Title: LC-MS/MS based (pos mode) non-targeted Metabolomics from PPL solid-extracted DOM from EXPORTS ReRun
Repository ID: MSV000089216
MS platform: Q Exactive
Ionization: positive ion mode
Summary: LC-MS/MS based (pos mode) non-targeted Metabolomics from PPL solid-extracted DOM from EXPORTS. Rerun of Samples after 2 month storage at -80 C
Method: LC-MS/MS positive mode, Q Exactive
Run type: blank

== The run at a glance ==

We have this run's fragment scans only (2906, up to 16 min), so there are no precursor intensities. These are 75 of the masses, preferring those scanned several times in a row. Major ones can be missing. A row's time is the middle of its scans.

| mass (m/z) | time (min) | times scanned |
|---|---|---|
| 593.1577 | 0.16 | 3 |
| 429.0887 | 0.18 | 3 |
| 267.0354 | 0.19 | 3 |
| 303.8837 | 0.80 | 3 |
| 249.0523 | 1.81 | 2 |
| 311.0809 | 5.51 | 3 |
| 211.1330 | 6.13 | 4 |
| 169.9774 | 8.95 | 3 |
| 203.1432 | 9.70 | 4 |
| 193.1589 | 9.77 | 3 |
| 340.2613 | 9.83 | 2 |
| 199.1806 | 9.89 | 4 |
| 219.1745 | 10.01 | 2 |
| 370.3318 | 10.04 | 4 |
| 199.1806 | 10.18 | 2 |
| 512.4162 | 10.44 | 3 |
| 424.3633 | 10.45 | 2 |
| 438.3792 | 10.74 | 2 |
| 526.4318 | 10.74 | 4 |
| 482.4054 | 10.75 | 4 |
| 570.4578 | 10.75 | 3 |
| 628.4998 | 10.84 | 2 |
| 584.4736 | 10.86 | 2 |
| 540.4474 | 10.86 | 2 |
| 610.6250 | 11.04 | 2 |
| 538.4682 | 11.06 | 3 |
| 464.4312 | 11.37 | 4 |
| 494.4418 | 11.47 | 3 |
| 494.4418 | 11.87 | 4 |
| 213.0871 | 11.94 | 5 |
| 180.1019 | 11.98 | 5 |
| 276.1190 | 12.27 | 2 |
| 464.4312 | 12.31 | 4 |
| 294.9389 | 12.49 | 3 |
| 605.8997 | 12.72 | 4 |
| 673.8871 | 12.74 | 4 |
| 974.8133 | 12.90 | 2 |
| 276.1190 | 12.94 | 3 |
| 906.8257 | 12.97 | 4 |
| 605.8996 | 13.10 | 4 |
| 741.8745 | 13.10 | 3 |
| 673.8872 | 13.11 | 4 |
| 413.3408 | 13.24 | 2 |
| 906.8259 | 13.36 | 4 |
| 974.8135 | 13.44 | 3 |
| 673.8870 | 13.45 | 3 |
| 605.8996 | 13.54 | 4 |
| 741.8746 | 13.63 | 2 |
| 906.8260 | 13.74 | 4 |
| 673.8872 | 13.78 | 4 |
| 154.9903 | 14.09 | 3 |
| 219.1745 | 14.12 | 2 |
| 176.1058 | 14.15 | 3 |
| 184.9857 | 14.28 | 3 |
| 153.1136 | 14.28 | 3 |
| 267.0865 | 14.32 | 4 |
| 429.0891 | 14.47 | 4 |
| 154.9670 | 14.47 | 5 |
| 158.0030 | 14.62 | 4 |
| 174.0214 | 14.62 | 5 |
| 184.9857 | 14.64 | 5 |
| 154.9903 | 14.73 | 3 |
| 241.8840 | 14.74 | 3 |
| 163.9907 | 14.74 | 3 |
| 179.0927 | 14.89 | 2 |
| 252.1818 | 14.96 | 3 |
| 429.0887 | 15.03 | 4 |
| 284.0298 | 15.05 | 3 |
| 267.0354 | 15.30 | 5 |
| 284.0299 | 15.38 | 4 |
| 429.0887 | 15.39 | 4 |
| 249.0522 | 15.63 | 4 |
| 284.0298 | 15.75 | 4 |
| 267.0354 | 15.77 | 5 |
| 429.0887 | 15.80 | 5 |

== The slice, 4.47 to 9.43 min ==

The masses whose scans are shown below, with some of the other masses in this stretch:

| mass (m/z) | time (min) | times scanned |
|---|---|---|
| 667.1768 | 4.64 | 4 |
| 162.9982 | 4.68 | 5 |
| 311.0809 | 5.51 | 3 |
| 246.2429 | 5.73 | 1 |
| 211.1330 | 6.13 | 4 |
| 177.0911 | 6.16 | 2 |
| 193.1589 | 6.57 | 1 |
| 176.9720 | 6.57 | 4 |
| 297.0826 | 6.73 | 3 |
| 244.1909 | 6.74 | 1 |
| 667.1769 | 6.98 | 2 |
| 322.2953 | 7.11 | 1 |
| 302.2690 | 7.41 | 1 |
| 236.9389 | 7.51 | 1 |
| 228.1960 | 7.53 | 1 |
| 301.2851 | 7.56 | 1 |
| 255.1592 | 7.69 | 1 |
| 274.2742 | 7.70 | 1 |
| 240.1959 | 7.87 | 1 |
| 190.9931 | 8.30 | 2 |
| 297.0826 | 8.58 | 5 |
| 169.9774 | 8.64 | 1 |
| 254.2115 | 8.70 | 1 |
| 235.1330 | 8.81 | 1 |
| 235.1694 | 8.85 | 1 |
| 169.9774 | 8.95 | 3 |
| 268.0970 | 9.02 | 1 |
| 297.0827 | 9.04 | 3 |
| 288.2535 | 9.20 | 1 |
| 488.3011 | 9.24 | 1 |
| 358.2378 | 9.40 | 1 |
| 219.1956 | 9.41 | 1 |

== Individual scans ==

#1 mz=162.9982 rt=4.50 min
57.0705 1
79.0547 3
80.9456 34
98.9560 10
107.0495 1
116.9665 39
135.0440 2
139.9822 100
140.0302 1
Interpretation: Likely inorganic or metal-containing ion.

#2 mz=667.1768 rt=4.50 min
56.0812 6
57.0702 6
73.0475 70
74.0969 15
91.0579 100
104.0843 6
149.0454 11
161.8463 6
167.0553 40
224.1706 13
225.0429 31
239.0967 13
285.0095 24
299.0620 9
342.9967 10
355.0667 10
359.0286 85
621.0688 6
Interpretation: Likely siloxane background ion.

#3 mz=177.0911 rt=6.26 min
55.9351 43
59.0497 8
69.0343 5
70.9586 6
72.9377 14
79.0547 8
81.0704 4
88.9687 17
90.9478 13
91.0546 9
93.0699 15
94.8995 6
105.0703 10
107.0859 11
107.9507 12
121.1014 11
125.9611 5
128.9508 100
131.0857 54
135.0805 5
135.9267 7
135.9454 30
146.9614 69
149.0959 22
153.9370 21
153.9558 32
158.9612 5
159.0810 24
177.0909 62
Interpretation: Tentative composition C11H13O2+. Much of the strong signal is not assigned to this ion.

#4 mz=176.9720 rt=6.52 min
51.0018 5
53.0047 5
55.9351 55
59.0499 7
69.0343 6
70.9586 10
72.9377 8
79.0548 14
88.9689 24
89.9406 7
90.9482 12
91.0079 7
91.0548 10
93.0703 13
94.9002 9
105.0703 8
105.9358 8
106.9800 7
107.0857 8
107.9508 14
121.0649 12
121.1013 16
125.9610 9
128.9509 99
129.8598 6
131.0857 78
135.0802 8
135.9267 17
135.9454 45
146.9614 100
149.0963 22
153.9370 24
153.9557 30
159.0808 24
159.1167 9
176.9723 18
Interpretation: Likely inorganic or metal-containing ion.

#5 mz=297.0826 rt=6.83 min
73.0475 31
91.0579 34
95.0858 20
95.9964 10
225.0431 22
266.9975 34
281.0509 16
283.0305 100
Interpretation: Likely iron adduct ion: FeC10H25O4S+.

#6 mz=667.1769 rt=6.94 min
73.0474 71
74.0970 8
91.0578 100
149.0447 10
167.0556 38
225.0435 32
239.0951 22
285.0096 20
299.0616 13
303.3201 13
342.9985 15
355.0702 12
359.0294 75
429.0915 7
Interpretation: Likely siloxane background ion.

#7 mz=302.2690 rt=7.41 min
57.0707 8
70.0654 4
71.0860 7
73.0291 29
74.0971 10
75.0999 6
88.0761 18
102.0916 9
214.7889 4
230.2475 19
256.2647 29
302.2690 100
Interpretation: Ion C17H36NO3+, likely [M+H]+ of C17H35NO3; structure open.
Assigned peaks:
302.2690 C17H36NO3+ precursor
256.2647 C16H34NO+ (CH2O2 lost)
102.0916 C5H12NO+
88.0761 C4H10NO+
74.0971 C4H12N+
73.0291 C3H5O2+
71.0860 C5H11+
70.0654 C4H8N+
57.0707 C4H9+

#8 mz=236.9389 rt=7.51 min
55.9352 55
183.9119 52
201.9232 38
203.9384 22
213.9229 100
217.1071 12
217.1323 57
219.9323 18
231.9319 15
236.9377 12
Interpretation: Likely inorganic or metal-containing ion.

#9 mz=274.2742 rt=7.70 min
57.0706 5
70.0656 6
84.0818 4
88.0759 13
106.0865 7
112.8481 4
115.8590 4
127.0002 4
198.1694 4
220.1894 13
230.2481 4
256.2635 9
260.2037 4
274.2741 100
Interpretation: Tentatively Lauryldiethanolamine, CCCCCCCCCCCCN(CCO)CCO or a related isomer (C16H35NO2, [M+H]+).
Chance of each structure:
Lauryldiethanolamine, CCCCCCCCCCCCN(CCO)CCO as [M+H]+, p=0.39
Palmitic acid, CCCCCCCCCCCCCCCC(=O)O as [M+NH4]+, p=0.36
Methyl pentadecanoate, CCCCCCCCCCCCCCC(=O)OC as [M+NH4]+, p=0.03
not listed, p=0.22
Assigned peaks:
274.2741 C16H36NO2+ precursor
256.2635 C16H34NO+ (H2O lost)
230.2481 C14H32NO+ (C2H4O lost)
106.0865 C4H12NO2+ (C12H24 lost)
88.0759 C4H10NO+ (C12H26O lost)
84.0818 C5H10N+
70.0656 C4H8N+
57.0706 C4H9+

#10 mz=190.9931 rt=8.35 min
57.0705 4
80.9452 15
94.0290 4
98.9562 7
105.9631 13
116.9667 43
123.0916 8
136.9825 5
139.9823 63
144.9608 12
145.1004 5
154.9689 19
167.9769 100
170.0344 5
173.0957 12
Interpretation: Likely inorganic or metal-containing ion.

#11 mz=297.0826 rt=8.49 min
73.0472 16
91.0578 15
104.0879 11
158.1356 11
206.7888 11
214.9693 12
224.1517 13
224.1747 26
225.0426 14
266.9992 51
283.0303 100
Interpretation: Likely iron adduct ion: FeC10H25O4S+.

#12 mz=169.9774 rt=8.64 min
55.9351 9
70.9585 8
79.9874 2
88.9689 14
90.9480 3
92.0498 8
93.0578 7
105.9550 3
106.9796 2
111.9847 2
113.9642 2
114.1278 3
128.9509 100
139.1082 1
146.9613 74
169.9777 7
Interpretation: Likely inorganic or metal-containing ion.

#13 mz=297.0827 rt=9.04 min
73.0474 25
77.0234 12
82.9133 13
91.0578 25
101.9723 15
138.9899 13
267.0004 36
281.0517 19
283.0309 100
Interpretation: Likely iron adduct ion: FeC10H25O4S+.

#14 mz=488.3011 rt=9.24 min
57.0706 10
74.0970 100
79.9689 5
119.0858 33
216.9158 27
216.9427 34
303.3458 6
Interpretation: Tentative composition C28H42NO6+. This scan alone may not settle the call.
Assigned peaks:
119.0858 C9H11+
74.0970 C4H12N+
57.0706 C4H9+

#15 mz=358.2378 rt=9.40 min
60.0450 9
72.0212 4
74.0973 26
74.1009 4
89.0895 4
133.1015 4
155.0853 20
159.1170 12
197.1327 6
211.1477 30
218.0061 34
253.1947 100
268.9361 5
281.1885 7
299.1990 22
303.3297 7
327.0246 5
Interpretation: Ion C22H32NO3+, likely [M+H]+ of C22H31NO3; structure open.

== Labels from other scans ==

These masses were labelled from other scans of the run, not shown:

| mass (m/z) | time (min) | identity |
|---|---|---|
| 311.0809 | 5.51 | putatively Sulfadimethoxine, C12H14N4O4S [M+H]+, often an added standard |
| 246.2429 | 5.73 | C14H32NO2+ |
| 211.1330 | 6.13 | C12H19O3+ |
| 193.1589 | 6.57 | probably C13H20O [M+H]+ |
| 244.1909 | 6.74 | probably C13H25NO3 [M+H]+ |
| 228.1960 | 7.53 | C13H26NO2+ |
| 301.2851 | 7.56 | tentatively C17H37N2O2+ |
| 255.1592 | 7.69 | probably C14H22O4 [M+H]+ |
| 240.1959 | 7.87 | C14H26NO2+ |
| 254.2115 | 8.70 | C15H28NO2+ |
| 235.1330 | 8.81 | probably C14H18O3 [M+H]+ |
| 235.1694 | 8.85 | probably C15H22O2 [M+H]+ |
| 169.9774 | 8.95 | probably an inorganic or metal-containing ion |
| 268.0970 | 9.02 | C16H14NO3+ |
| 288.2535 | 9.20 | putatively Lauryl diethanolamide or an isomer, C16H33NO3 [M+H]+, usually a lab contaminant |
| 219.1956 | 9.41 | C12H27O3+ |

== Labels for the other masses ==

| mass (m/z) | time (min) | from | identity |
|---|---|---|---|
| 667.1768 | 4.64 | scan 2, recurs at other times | probably a siloxane background ion (perhaps background, or a peak's tail) |
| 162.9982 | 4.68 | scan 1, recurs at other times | probably an inorganic or metal-containing ion (perhaps background, or a peak's tail) |
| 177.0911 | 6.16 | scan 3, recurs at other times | tentatively C11H13O2+ (the spectrum may be mixed) (perhaps background, or a peak's tail) |
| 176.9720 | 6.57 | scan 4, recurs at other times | probably an inorganic or metal-containing ion (perhaps background, or a peak's tail) |
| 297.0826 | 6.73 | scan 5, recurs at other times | probably an iron adduct ion (perhaps background, or a peak's tail) |
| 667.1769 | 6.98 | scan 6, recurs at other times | probably a siloxane background ion (perhaps background, or a peak's tail) |
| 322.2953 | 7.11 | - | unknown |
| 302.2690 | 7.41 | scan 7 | probably C17H35NO3 [M+H]+ |
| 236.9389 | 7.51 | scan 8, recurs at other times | probably an inorganic or metal-containing ion (perhaps background, or a peak's tail) |
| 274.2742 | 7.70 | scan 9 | tentatively Lauryldiethanolamine or an isomer, C16H35NO2 [M+H]+, usually a lab contaminant |
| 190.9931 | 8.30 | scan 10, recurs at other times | probably an inorganic or metal-containing ion (perhaps background, or a peak's tail) |
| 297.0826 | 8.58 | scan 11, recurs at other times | probably an iron adduct ion (perhaps background, or a peak's tail) |
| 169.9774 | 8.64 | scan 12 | probably an inorganic or metal-containing ion |
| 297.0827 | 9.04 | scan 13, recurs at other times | probably an iron adduct ion (perhaps background, or a peak's tail) |
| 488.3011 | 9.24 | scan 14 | tentatively C28H42NO6+ |
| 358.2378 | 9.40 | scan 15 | probably C22H31NO3 [M+H]+ |